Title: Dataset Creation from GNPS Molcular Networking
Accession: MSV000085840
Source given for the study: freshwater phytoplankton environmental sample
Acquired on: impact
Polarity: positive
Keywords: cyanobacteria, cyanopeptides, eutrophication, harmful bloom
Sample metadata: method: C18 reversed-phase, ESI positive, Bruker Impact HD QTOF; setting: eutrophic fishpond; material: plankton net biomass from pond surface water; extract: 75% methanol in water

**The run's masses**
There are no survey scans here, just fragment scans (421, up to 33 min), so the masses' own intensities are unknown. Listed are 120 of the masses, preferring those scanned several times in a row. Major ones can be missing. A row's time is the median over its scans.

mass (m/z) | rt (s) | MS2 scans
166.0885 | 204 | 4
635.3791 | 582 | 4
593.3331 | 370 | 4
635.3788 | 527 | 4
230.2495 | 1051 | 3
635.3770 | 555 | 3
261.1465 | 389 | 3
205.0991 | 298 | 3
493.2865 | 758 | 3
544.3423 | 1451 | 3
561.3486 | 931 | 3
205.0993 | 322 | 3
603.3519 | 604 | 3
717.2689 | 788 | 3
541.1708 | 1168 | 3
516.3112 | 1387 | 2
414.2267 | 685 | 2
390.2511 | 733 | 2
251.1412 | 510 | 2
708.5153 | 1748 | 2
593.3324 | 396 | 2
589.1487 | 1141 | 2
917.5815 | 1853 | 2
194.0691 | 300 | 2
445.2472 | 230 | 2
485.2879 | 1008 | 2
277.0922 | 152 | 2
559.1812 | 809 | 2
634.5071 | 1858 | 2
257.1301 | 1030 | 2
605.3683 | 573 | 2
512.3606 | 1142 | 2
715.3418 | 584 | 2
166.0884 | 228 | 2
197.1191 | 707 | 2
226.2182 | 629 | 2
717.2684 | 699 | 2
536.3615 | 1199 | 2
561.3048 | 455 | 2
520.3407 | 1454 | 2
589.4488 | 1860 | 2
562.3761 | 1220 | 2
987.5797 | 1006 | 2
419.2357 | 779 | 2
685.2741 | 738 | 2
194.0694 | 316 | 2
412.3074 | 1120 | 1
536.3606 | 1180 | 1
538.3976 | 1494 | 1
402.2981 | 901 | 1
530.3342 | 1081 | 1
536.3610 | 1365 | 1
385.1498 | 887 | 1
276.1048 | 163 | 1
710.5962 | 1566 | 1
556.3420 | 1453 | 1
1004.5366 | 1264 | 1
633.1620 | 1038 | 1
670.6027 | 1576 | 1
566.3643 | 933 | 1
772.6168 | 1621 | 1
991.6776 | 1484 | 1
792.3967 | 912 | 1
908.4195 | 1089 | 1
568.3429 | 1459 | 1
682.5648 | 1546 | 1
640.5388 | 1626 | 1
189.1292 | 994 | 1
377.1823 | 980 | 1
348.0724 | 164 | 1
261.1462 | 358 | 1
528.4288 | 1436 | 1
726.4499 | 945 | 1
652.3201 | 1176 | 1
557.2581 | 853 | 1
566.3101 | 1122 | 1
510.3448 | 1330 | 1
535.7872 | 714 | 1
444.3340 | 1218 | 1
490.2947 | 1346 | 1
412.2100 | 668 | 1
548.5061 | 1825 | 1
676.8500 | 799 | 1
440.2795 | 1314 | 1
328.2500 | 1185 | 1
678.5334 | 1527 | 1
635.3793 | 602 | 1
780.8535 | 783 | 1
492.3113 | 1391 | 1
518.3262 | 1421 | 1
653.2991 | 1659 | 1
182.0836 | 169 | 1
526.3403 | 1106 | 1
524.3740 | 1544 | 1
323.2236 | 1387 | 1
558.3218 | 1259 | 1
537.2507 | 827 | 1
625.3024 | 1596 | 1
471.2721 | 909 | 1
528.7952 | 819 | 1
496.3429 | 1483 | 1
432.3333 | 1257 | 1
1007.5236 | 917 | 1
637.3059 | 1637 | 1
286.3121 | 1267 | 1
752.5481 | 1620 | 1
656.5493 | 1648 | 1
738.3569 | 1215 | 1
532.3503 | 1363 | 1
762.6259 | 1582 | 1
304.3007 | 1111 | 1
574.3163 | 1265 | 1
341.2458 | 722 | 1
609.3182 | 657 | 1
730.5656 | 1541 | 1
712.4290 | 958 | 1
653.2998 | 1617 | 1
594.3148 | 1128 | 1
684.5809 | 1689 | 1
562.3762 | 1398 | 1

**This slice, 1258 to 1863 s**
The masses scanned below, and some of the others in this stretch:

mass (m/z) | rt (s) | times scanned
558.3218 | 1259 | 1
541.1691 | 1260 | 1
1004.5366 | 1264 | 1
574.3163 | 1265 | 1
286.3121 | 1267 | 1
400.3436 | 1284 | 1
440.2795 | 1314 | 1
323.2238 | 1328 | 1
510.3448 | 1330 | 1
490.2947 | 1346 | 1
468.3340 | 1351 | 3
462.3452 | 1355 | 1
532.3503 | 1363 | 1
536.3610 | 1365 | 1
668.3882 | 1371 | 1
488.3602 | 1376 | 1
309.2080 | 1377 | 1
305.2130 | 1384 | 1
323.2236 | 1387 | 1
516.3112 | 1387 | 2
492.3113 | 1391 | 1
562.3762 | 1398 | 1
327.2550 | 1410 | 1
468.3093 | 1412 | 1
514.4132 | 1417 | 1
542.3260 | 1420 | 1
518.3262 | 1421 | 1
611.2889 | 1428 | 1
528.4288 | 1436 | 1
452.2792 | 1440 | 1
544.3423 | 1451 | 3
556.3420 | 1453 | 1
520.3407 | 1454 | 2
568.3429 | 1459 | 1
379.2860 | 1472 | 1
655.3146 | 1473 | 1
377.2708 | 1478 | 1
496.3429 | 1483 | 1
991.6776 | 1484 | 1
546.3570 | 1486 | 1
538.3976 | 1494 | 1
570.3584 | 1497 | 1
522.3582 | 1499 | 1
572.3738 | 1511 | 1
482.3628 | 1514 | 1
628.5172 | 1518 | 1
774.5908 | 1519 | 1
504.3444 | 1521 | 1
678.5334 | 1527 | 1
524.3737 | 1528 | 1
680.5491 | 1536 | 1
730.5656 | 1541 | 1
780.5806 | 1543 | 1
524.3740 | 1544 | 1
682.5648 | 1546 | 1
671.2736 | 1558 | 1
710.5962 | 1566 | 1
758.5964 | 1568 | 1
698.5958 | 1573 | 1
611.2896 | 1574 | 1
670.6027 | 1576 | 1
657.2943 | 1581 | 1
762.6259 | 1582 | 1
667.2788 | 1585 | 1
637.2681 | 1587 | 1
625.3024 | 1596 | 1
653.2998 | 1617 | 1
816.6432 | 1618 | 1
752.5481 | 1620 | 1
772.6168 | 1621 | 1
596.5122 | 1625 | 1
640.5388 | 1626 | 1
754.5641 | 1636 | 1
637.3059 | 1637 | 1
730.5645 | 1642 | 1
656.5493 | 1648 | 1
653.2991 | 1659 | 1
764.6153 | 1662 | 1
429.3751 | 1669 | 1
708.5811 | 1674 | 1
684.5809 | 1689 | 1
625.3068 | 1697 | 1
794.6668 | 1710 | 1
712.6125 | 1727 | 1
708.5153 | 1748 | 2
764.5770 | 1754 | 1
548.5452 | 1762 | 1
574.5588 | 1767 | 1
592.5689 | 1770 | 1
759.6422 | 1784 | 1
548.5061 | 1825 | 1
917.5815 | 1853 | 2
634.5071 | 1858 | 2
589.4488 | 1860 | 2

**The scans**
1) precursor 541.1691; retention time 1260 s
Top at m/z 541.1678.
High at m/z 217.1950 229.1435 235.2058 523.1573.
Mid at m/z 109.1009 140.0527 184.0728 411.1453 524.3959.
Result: Neutral losses: H2O to 523.1573. Small ions: 109.1009 C8H13+. No confident formula. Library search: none.

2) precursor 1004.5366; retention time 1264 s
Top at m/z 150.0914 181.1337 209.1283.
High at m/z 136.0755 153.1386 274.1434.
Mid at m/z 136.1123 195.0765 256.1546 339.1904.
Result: Small ions: 153.1386 C9H17N2+, 150.0914 C9H12NO+, 136.1123 C9H14N+. No confident formula. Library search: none.

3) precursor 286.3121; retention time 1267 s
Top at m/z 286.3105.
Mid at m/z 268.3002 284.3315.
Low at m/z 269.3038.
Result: The ion is C18H40NO+. A better scan would help confirm this.

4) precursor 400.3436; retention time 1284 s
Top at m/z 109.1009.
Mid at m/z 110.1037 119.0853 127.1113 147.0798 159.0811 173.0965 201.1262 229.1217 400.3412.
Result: The ion is C23H46NO4+. Confidence 0.92.
Fragment ions: m/z 109.1009 C8H13+; m/z 119.0853 C9H11+; m/z 127.1113 C8H15O+; m/z 147.0798 C10H11O+; m/z 159.0811 C11H11O+; m/z 173.0965 C12H13O+; m/z 400.3412 precursor

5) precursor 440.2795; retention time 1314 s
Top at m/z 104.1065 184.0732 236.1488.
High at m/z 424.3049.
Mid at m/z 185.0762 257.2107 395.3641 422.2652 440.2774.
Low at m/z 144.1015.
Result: [M+H]+ of LPC 12:0, C20H42NO7P (rule-based lipid annotation). Branching and the place of the chain on the backbone are not determined.
Fragment ions: m/z 104.1065 C5H14NO+; m/z 184.0732 C5H15NO4P+; m/z 257.2107 C15H29O3+; m/z 422.2652 C20H41NO6P+; m/z 440.2774 precursor

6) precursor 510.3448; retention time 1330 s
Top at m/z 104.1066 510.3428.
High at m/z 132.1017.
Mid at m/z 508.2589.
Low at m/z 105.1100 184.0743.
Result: Likely LDGCC 18:4, CCC=CCC=CCC=CCC=CCCCCC(=O)OCC(O)COC(OCC[N+](C)(C)C)C(=O)[O-] or a close isomer (C28H47NO7, [M+H]+). Confidence 0.76. Likely class: Fatty Acyls.
Fragment ions: m/z 104.1066 C5H14NO+; m/z 132.1017 C6H14NO2+; m/z 510.3428 precursor

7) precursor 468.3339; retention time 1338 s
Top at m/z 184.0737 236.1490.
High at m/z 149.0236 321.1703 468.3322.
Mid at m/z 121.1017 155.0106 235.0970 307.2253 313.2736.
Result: [M+H]+ of LDGTS 16:3, C26H45NO6 (rule-based lipid annotation).
Fragment ions: m/z 121.1017 C9H13+; m/z 149.0236 C8H5O3+; m/z 235.0970 C13H15O4+; m/z 236.1490 C10H22NO5+; m/z 307.2253 C19H31O3+; m/z 313.2736 C19H37O3+; m/z 468.3322 precursor

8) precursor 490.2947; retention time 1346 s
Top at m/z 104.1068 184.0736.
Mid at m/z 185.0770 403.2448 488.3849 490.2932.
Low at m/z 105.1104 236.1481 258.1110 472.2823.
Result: Level 3: LPC 16:3 | C24H44NO7P | [M+H]+.
Fragment ions: m/z 104.1068 C5H14NO+; m/z 184.0736 C5H15NO4P+; m/z 472.2823 C24H43NO6P+; m/z 490.2932 precursor

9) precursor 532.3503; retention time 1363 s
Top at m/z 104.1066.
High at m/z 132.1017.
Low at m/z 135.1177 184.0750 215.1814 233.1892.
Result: Small ions: 104.1066 C5H14NO+. Formula candidates: C27H50NO9+ 0.80. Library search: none.

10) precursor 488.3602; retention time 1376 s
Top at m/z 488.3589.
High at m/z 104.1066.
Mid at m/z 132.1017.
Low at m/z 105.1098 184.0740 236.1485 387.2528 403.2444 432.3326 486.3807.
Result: Likely CCCCCCC=CCCCCCCCC(=O)OCC(O)COC(OCC[N+](C)(C)C)C(=O)[O-] or a close isomer (C26H49NO7, [M+H]+). Confidence 0.75.
Fragment ions: m/z 104.1066 C5H14NO+; m/z 132.1017 C6H14NO2+; m/z 488.3589 precursor

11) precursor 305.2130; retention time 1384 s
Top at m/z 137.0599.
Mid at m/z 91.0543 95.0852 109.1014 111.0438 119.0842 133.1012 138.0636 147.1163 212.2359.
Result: The ion is C19H29O3+. Confidence 0.98.
Fragment ions: m/z 91.0543 C7H7+; m/z 95.0852 C7H11+; m/z 109.1014 C8H13+; m/z 111.0438 C6H7O2+; m/z 133.1012 C10H13+; m/z 137.0599 C8H9O2+; m/z 147.1163 C11H15+

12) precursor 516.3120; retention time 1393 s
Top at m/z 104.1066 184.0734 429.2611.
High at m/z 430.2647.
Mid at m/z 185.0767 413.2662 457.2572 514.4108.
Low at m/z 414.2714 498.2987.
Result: Level 3: LPC 18:4 | C26H46NO7P | [M+H]+. The chain is known only by its carbons and double bonds.
Fragment ions: m/z 104.1066 C5H14NO+; m/z 184.0734 C5H15NO4P+; m/z 413.2662 C19H42O7P+

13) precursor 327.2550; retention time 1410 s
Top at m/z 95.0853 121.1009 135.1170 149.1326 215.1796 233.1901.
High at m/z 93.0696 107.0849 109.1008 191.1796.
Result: Tentative composition C19H35O4+. Confidence 0.87.
Ranked candidates for C19H34O4 [M+H]+: CC1CCC2C(C)(CO)C(O)CCC2(C)C12CCC(C)(CO)O2 (0.21); none of these (0.79)
Fragment ions: m/z 93.0696 C7H9+; m/z 95.0853 C7H11+; m/z 107.0849 C8H11+; m/z 109.1008 C8H13+; m/z 121.1009 C9H13+; m/z 135.1170 C10H15+; m/z 149.1326 C11H17+; m/z 191.1796 C14H23+; m/z 215.1796 C16H23+; m/z 233.1901 C16H25O+

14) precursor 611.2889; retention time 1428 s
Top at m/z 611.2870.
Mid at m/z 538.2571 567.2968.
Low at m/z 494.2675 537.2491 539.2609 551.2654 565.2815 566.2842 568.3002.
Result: C35H39N4O6+; most likely C35H38N4O6 as [M+H]+. No structure assigned. Confidence 0.95. Likely class: Tetrapyrroles and derivatives.
Fragment ions: m/z 537.2491 C32H33N4O4+; m/z 538.2571 C34H36NO5+; m/z 551.2654 C33H35N4O4+; m/z 565.2815 C34H37N4O4+; m/z 567.2968 C34H39N4O4+; m/z 611.2870 precursor

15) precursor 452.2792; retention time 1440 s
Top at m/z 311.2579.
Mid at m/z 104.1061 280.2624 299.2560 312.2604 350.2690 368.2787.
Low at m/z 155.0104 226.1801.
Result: lysophosphatidylethanolamine; LPE 16:1; C21H42NO7P; [M+H]+.
Fragment ions: m/z 155.0104 C3H8O5P+; m/z 226.1801 C13H24NO2+; m/z 280.2624 C18H34NO+; m/z 311.2579 C19H35O3+; m/z 350.2690 C21H36NO3+; m/z 368.2787 C21H38NO4+

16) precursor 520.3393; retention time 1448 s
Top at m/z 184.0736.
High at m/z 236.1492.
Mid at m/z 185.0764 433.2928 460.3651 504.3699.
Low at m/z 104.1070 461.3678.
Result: Fragments are those of a lysophosphatidylcholine. Mass fits LPC 18:2, C26H50NO7P, as [M+H]+.
Fragment ions: m/z 104.1070 C5H14NO+; m/z 184.0736 C5H15NO4P+

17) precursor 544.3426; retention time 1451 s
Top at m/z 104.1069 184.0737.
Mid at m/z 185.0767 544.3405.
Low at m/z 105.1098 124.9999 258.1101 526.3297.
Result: [M+H]+ of LPC 20:4, C28H50NO7P (rule-based lipid annotation).
Fragment ions: m/z 104.1069 C5H14NO+; m/z 184.0737 C5H15NO4P+; m/z 526.3297 C28H49NO6P+; m/z 544.3405 precursor

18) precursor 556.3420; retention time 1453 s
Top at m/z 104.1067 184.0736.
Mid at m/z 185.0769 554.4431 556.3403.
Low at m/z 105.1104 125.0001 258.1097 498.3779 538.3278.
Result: LPC 21:5, C29H50NO7P, [M+H]+; lysophosphatidylcholine by its class-specific fragments. Double-bond position and branching are not determined.
Fragment ions: m/z 104.1067 C5H14NO+; m/z 184.0736 C5H15NO4P+; m/z 556.3403 precursor

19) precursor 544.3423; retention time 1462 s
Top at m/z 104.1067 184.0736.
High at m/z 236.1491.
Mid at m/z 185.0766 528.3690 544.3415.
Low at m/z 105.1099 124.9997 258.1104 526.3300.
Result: lysophosphatidylcholine; LPC 20:4; C28H50NO7P; [M+H]+.
Fragment ions: m/z 104.1067 C5H14NO+; m/z 184.0736 C5H15NO4P+; m/z 526.3300 C28H49NO6P+; m/z 544.3415 precursor

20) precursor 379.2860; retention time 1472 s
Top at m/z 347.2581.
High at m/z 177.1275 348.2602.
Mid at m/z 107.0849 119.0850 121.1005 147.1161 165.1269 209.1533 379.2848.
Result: C23H39O4+; most likely C23H38O4 as [M+H]+. No structure assigned. Confidence 0.81.
Fragment ions: m/z 107.0849 C8H11+; m/z 119.0850 C9H11+; m/z 121.1005 C9H13+; m/z 147.1161 C11H15+; m/z 165.1269 C11H17O+; m/z 177.1275 C12H17O+; m/z 209.1533 C13H21O2+; m/z 347.2581 C22H35O3+; m/z 379.2848 precursor

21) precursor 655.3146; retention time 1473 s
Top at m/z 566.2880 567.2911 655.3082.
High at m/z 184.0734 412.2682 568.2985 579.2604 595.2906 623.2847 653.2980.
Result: C30H40FN10O6+ fits the precursor's mass; [M+H]+ of C30H39FN10O6. Structure not assigned.
Fragment ions: m/z 566.2880 C29H37FN7O4+; m/z 579.2604 C27H32FN10O4+; m/z 595.2906 C28H36FN10O4+; m/z 623.2847 C29H36FN10O5+; m/z 655.3082 precursor

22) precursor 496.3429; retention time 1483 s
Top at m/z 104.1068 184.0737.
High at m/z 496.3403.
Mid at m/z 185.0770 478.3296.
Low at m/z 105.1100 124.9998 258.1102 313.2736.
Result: LPC 16:0, C24H50NO7P, [M+H]+; lysophosphatidylcholine by its class-specific fragments.
Fragment ions: m/z 104.1068 C5H14NO+; m/z 184.0737 C5H15NO4P+; m/z 478.3296 C24H49NO6P+; m/z 496.3403 precursor

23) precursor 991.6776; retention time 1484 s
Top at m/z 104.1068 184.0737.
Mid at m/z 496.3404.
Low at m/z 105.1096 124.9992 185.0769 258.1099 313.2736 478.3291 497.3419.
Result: Appears at about the same time as scan 22, and the two masses fit one molecule, C24H50NO7P, as [M+H]+ there and [2M+H]+ here. That would make the ion C48H101N2O14P2+.
Fragment ions: m/z 104.1068 C5H14NO+; m/z 184.0737 C5H15NO4P+

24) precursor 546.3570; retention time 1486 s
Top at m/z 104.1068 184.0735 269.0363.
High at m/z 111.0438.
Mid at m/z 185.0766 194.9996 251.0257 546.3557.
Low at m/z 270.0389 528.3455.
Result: lysophosphatidylcholine; LPC 20:3; C28H52NO7P; [M+H]+.
Fragment ions: m/z 104.1068 C5H14NO+; m/z 111.0438 C6H7O2+; m/z 184.0735 C5H15NO4P+; m/z 528.3455 C28H51NO6P+; m/z 546.3557 precursor

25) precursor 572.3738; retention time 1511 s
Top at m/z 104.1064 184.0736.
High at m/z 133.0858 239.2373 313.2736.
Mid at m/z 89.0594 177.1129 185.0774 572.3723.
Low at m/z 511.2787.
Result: lysophosphatidylcholine; LPC 22:4; C30H54NO7P; [M+H]+.
Fragment ions: m/z 104.1064 C5H14NO+; m/z 184.0736 C5H15NO4P+; m/z 239.2373 C16H31O+; m/z 313.2736 C19H37O3+; m/z 572.3723 precursor

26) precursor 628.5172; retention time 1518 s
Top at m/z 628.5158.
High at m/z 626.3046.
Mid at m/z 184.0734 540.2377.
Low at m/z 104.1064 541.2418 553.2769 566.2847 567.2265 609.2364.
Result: Small ions: 104.1064 C5H14NO+. No confident formula. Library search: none.

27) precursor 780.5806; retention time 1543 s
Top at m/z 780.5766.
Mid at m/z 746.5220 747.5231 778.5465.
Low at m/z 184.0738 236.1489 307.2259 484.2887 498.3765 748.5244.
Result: Level 3: DGTS 38:8 | C48H77NO7 | [M+H]+.
Fragment ions: m/z 236.1489 C10H22NO5+; m/z 307.2259 C19H31O3+; m/z 498.3765 C28H52NO6+; m/z 780.5766 precursor

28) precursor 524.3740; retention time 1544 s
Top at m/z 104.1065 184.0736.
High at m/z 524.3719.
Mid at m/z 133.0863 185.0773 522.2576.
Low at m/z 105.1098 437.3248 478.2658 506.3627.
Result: Level 3: LPC 18:0 | C26H54NO7P | [M+H]+.
Fragment ions: m/z 104.1065 C5H14NO+; m/z 184.0736 C5H15NO4P+; m/z 506.3627 C26H53NO6P+; m/z 524.3719 precursor

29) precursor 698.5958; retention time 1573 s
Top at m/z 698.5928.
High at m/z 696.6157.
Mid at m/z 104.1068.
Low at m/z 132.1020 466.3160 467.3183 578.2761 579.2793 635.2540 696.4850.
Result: Small ions: 132.1020 C6H14NO2+, 104.1068 C5H14NO+. No confident formula. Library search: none.

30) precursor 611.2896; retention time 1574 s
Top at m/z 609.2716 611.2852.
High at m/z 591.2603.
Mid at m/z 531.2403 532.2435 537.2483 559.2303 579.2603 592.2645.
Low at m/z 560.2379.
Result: Tentative composition C35H39N4O6+.

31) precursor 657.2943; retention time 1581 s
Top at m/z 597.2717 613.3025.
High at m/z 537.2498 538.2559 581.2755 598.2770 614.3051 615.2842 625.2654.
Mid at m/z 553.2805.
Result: Neutral losses: CH4O to 625.2654, CO2 to 613.3025, C2H4O2 to 597.2717. No confident formula. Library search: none.

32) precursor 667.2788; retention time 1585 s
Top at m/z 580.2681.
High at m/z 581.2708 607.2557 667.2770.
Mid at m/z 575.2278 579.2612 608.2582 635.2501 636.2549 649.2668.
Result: C37H39N4O8+; most likely C37H38N4O8 as [M+H]+. No structure assigned. Confidence 0.95. Likely class: Tetrapyrroles and derivatives.
Fragment ions: m/z 575.2278 C34H31N4O5+; m/z 579.2612 C34H35N4O5+; m/z 607.2557 C35H35N4O6+; m/z 635.2501 C36H35N4O7+; m/z 649.2668 C37H37N4O7+; m/z 667.2770 precursor

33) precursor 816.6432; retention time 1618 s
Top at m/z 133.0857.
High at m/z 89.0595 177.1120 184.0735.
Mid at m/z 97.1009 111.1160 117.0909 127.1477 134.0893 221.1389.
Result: C42H90NO13+; most likely C42H86O13 as [M+NH4]+. No structure assigned. Confidence 0.91. Likely class: Organooxygen compounds.
Fragment ions: m/z 89.0595 C4H9O2+; m/z 97.1009 C7H13+; m/z 111.1160 C8H15+; m/z 117.0909 C6H13O2+; m/z 127.1477 C9H19+; m/z 133.0857 C6H13O3+; m/z 177.1120 C8H17O4+; m/z 221.1389 C10H21O5+

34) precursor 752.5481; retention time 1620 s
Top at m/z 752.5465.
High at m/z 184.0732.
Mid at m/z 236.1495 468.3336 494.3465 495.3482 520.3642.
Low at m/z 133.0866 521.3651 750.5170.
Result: Small ions: 133.0866 C6H13O3+. No confident formula. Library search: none. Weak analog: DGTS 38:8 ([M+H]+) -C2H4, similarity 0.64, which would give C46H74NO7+.

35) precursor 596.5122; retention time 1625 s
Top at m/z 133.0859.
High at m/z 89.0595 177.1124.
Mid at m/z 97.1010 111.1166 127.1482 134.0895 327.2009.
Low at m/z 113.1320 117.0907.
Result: [M+NH4]+ of C32H66O8; a weak lead is CCCCCCCCCCCCCCCCCCOCCOCCOCCOCCOCCOCCOCCO or something close to it. Confidence 0.51. Likely class: Organooxygen compounds.
Fragment ions: m/z 97.1010 C7H13+; m/z 111.1166 C8H15+; m/z 113.1320 C8H17+; m/z 117.0907 C6H13O2+; m/z 127.1482 C9H19+; m/z 327.2009 C14H31O8+

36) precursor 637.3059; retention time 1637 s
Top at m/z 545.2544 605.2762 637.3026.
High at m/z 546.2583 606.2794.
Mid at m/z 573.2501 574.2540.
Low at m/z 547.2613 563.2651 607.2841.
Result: C37H41N4O6+; most likely C37H40N4O6 as [M+H]+. No structure assigned. Confidence 0.99. Likely class: Tetrapyrroles and derivatives.
Ranked candidates for C37H40N4O6 [M+H]+: C=Cc1c(C)c2cc3[nH]c(cc4nc(c(CC(=O)OC)c5nc(cc1[nH]2)C(C)=C5C(=O)OC)C(CCC(=O)OC)C4C)c(C)c3C=C (0.33); C=Cc1cc2cc3[nH]c(cc4nc(cc5nc(cc1[nH]2)C(C)=C5CCC(=O)OC)C(CCC(=O)OC)=C4C)c(C)c3CCC(=O)OC (0.03); none of these (0.64)
Fragment ions: m/z 545.2544 C34H33N4O3+; m/z 563.2651 C34H35N4O4+; m/z 573.2501 C35H33N4O4+; m/z 605.2762 C36H37N4O5+; m/z 637.3026 precursor

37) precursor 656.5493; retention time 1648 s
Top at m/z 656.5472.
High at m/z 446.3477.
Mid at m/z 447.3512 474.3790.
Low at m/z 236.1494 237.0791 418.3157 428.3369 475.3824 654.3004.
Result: [M+H]+ of DGTS 28:0, C38H73NO7 (rule-based lipid annotation).
Fragment ions: m/z 236.1494 C10H22NO5+; m/z 418.3157 C22H44NO6+; m/z 428.3369 C24H46NO5+; m/z 446.3477 C24H48NO6+; m/z 474.3790 C26H52NO6+; m/z 656.5472 precursor

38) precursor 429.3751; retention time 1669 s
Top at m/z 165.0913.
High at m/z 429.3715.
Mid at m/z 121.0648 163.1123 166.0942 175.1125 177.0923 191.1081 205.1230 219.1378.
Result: The ion is C29H49O2+. Confidence 0.98. Likely class: Prenol lipids.
Ranked candidates for C29H48O2 [M+H]+: Cc1c(C)c2c(c(C)c1O)CCC(C)(C=CCC(C)CCCC(C)CCCC(C)C)O2 (0.26); none of these (0.74)
Fragment ions: m/z 121.0648 C8H9O+; m/z 163.1123 C11H15O+; m/z 165.0913 C10H13O2+; m/z 175.1125 C12H15O+; m/z 205.1230 C13H17O2+; m/z 219.1378 C14H19O2+; m/z 429.3715 precursor

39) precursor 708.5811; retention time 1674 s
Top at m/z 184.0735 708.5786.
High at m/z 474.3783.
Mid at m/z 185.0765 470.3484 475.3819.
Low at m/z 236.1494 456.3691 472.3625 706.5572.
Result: [M+H]+ of DGTS 32:2, C42H77NO7 (rule-based lipid annotation).
Fragment ions: m/z 236.1494 C10H22NO5+; m/z 470.3484 C26H48NO6+; m/z 474.3783 C26H52NO6+; m/z 708.5786 precursor

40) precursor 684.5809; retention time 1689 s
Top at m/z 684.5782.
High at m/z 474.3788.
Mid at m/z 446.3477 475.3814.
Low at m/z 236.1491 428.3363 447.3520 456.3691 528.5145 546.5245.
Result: Level 3: DGTS 30:0 | C40H77NO7 | [M+H]+.
Fragment ions: m/z 236.1491 C10H22NO5+; m/z 428.3363 C24H46NO5+; m/z 446.3477 C24H48NO6+; m/z 456.3691 C26H50NO5+; m/z 474.3788 C26H52NO6+; m/z 546.5245 C36H68NO2+; m/z 684.5782 precursor

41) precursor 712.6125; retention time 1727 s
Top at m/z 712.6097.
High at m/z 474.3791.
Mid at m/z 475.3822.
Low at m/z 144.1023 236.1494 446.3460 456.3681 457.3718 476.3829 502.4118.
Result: DGTS or DGTA betaine lipid; DGTS 32:0; C42H81NO7; [M+H]+. Only the total of carbons and double bonds is known.
Fragment ions: m/z 236.1494 C10H22NO5+; m/z 456.3681 C26H50NO5+; m/z 474.3791 C26H52NO6+; m/z 502.4118 C28H56NO6+; m/z 712.6097 precursor

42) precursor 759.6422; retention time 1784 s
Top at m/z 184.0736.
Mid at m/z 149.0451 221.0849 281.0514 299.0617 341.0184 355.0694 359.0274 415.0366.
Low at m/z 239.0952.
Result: Fragments are those of a sphingomyelin. Mass fits SM 38:1;O2, C43H87N2O6P, as [M+H]+.
Fragment ions: m/z 184.0736 C5H15NO4P+

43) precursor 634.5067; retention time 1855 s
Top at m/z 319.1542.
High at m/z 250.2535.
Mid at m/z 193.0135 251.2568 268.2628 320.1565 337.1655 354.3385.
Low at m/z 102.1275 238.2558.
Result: The ion is C38H68NO6+. Confidence 0.93. Likely class: Benzene and substituted derivatives.
Fragment ions: m/z 193.0135 C9H5O5+; m/z 250.2535 C17H32N+; m/z 268.2628 C17H34NO+; m/z 319.1542 C18H23O5+; m/z 337.1655 C18H25O6+; m/z 354.3385 C22H44NO2+

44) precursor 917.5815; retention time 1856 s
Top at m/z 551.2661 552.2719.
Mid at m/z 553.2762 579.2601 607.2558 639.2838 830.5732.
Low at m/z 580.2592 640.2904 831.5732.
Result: Tentative composition C56H77N4O7+. Confidence 0.68.
Ranked candidates for C56H76N4O7 [M+H]+: C=Cc1c(C)c2cc3nc(c4c5nc(cc6[nH]c(cc1[nH]2)c(C)c6CC)C(C)=C5C(=O)OC4(OC)C(=O)OC)C(CCC(=O)OCC=C(C)CCCC(C)CCCC(C)CCCC(C)C)C3C (0.17); C=Cc1c2[nH]c(c1C)C=C1N=C(C(=C(O)C(=O)OC)C3=NC(=CC4=NC(=C2)C(C)=C4CC)C(C)=C3C(=O)OC)C(CCC(=O)OCC=C(C)CCCC(C)CCCC(C)CCCC(C)C)C1C (0.06); none of these (0.77)
Fragment ions: m/z 551.2661 C33H35N4O4+; m/z 579.2601 C34H35N4O5+; m/z 607.2558 C35H35N4O6+; m/z 639.2838 C36H39N4O7+; m/z 830.5732 C55H76NO5+

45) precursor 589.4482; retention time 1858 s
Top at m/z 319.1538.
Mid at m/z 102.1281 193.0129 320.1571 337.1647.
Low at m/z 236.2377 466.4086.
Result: C36H61O6+; most likely C36H60O6 as [M+H]+. No structure assigned. Confidence 0.94. Likely class: Benzene and substituted derivatives.
Ranked candidates for C36H60O6 [M+H]+: trinonyl benzene-1,2,4-tricarboxylate, CCCCCCCCCOC(=O)c1ccc(C(=O)OCCCCCCCCC)c(C(=O)OCCCCCCCCC)c1 (0.22); tris(7-methyloctyl) benzene-1,2,4-tricarboxylate, CC(C)CCCCCCOC(=O)c1ccc(C(=O)OCCCCCCC(C)C)c(C(=O)OCCCCCCC(C)C)c1 (0.17); trinonyl benzene-1,2,3-tricarboxylate, CCCCCCCCCOC(=O)c1cccc(C(=O)OCCCCCCCCC)c1C(=O)OCCCCCCCCC (0.03); none of these (0.58)
Fragment ions: m/z 193.0129 C9H5O5+; m/z 319.1538 C18H23O5+; m/z 337.1647 C18H25O6+

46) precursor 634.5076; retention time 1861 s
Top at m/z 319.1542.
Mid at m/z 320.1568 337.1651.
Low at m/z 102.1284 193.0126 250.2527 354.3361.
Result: C38H68NO6+; most likely C38H64O6 as [M+NH4]+. No structure assigned. Confidence 0.91. Likely class: Benzene and substituted derivatives.
Ranked candidates for C38H64O6 [M+NH4]+: CCCCCCCCCCOC(=O)c1ccc(C(=O)OCCCCCCCCC)cc1C(=O)OCCCCCCCCCC (in silico) (0.06); CC(C)CCCCCCCOC(=O)c1ccc(C(=O)OCCCCCCCC(C)C)c(C(=O)OCCCCCCC(C)C)c1 (in silico) (0.04); none of these (0.90)
Fragment ions: m/z 319.1542 C18H23O5+; m/z 337.1651 C18H25O6+

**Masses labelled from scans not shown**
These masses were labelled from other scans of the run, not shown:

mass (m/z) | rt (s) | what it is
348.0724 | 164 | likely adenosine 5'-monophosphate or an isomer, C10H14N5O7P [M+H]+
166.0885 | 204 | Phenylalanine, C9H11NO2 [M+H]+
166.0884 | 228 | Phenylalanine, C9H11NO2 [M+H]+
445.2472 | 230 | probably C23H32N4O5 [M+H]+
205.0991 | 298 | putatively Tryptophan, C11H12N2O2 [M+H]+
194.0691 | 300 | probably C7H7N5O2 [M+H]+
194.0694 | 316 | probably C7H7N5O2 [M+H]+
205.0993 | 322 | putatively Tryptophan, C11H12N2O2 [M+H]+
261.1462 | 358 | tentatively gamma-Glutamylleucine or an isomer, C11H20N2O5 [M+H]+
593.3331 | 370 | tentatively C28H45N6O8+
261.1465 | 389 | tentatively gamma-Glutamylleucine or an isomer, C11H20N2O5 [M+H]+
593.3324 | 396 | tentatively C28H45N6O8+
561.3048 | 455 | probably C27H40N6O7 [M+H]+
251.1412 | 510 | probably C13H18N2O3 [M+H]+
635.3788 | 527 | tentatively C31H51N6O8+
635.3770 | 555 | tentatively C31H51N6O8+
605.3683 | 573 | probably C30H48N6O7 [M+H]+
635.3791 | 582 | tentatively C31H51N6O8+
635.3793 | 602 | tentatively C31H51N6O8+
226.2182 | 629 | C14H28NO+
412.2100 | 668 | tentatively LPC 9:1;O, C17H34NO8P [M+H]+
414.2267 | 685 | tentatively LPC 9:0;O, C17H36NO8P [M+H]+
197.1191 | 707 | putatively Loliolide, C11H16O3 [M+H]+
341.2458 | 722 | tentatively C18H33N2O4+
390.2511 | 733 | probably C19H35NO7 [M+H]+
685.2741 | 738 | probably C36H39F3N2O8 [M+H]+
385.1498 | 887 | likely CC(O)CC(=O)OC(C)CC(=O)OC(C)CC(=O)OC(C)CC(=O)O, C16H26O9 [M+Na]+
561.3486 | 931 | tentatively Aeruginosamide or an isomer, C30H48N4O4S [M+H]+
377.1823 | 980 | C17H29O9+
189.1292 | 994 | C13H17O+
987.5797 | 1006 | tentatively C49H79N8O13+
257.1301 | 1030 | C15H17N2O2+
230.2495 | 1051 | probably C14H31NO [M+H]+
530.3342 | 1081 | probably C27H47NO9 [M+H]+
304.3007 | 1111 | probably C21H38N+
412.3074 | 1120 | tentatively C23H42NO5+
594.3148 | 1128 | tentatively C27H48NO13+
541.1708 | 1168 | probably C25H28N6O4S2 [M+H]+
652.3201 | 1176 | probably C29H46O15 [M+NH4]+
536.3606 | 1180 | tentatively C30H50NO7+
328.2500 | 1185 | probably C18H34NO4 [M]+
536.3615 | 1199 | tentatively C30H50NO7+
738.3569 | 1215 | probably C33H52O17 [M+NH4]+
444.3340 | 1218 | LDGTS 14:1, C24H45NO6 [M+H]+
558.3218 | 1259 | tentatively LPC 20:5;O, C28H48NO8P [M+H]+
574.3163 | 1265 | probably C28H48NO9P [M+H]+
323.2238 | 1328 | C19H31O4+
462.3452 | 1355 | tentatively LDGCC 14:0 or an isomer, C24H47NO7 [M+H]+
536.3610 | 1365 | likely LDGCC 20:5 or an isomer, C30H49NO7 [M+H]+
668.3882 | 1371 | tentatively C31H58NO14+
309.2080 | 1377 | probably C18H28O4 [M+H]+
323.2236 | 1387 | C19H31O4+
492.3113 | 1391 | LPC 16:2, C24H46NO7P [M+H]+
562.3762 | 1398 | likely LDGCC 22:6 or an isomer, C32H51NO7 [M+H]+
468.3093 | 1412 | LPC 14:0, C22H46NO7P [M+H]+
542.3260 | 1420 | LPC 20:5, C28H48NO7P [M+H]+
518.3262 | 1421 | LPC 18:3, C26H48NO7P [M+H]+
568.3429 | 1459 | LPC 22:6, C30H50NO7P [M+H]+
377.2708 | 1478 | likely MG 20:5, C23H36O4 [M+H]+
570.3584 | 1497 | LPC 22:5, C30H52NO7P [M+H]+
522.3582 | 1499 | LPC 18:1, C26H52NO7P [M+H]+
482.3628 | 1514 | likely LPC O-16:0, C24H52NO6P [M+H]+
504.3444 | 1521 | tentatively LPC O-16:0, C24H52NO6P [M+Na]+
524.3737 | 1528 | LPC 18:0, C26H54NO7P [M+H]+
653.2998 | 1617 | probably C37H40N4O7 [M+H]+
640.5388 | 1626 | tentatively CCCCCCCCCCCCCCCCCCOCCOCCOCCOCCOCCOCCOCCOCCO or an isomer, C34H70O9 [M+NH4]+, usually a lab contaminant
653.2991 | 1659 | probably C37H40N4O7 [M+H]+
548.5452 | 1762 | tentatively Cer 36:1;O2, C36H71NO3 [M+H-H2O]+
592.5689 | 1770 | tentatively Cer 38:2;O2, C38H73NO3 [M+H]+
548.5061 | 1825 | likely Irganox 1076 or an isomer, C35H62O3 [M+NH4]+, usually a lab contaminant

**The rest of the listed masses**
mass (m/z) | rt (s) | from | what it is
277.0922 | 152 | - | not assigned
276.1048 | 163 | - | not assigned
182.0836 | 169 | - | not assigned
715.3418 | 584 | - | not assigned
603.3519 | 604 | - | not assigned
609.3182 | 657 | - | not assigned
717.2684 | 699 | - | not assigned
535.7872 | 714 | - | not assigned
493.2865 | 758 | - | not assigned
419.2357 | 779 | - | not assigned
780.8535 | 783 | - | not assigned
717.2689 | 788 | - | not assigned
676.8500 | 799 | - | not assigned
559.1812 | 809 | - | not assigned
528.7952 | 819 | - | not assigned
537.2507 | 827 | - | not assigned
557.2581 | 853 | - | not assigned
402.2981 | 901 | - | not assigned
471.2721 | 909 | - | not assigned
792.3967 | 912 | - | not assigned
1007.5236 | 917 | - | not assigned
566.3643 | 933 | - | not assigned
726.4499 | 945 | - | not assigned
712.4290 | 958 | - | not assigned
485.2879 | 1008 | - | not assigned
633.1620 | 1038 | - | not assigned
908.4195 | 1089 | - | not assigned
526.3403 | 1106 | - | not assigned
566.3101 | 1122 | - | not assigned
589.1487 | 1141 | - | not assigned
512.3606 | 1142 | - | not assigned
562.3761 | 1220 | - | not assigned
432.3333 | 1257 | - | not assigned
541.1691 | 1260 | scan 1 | not assigned
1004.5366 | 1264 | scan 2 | not assigned
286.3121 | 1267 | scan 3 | probably C18H40NO+
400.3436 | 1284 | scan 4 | C23H46NO4+
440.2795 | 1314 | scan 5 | LPC 12:0, C20H42NO7P [M+H]+
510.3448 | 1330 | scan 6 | likely LDGCC 18:4 or an isomer, C28H47NO7 [M+H]+
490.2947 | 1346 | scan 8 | LPC 16:3, C24H44NO7P [M+H]+
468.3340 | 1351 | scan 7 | LDGTS 16:3, C26H45NO6 [M+H]+
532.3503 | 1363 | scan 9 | not assigned
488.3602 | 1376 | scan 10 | likely CCCCCCC=CCCCCCCCC(=O)OCC(O)COC(OCC[N+](C)(C)C)C(=O)[O-] or an isomer, C26H49NO7 [M+H]+
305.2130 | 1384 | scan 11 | C19H29O3+
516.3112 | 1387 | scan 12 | LPC 18:4, C26H46NO7P [M+H]+
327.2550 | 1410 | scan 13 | tentatively C19H35O4+
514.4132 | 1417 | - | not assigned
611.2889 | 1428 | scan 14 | probably C35H38N4O6 [M+H]+
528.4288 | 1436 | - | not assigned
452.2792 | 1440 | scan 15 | LPE 16:1, C21H42NO7P [M+H]+
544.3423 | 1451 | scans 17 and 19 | LPC 20:4, C28H50NO7P [M+H]+
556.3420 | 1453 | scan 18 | LPC 21:5, C29H50NO7P [M+H]+
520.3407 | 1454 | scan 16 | LPC 18:2, C26H50NO7P [M+H]+
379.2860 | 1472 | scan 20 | probably C23H38O4 [M+H]+
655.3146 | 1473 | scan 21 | probably C30H39FN10O6 [M+H]+
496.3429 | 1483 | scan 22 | LPC 16:0, C24H50NO7P [M+H]+
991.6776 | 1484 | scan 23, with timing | probably [2M+H]+ of the molecule that gives 496.3429 (LPC 16:0)
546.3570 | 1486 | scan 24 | LPC 20:3, C28H52NO7P [M+H]+
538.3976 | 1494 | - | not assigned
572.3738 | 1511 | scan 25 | LPC 22:4, C30H54NO7P [M+H]+
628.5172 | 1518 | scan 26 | not assigned
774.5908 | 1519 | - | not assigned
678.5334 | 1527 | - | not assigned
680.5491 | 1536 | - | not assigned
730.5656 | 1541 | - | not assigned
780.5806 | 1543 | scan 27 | DGTS 38:8, C48H77NO7 [M+H]+
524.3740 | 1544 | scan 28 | LPC 18:0, C26H54NO7P [M+H]+
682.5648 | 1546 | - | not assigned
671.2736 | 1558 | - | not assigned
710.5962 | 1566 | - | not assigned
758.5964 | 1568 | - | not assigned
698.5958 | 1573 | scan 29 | not assigned
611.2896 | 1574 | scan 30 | tentatively C35H39N4O6+
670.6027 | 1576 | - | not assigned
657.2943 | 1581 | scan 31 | not assigned
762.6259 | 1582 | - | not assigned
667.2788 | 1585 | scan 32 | probably C37H38N4O8 [M+H]+
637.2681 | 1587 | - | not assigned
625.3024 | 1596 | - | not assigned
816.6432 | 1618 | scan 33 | probably C42H86O13 [M+NH4]+
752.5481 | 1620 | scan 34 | not assigned
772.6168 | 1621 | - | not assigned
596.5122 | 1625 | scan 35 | tentatively CCCCCCCCCCCCCCCCCCOCCOCCOCCOCCOCCOCCOCCO or an isomer, C32H66O8 [M+NH4]+, usually a lab contaminant
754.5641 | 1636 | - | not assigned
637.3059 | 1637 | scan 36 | probably C37H40N4O6 [M+H]+
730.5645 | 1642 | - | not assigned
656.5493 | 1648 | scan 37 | DGTS 28:0, C38H73NO7 [M+H]+
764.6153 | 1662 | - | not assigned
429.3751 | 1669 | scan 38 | C29H49O2+
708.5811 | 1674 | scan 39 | DGTS 32:2, C42H77NO7 [M+H]+
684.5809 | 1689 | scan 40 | DGTS 30:0, C40H77NO7 [M+H]+
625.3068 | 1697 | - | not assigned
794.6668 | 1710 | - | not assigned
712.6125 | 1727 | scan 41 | DGTS 32:0, C42H81NO7 [M+H]+
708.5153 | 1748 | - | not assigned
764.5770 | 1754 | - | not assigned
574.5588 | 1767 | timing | probably [M+H-H2O]+ of the molecule that gives 592.5689 (tentatively Cer 38:2;O2)
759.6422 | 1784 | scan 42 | SM 38:1;O2, C43H87N2O6P [M+H]+
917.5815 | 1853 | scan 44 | tentatively C56H77N4O7+
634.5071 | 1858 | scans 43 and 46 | probably C38H64O6 [M+NH4]+
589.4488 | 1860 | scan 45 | probably C36H60O6 [M+H]+

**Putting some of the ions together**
- At 1483 s, 2 masses probably come from one molecule, LPC 16:0 (C24H50NO7P): 496.3429 [M+H]+ and 991.6776 [2M+H]+.
- At 1770 s, 2 masses probably come from one molecule, tentatively Cer 38:2;O2 (C38H73NO3): 592.5689 [M+H]+ and 574.5588 [M+H-H2O]+.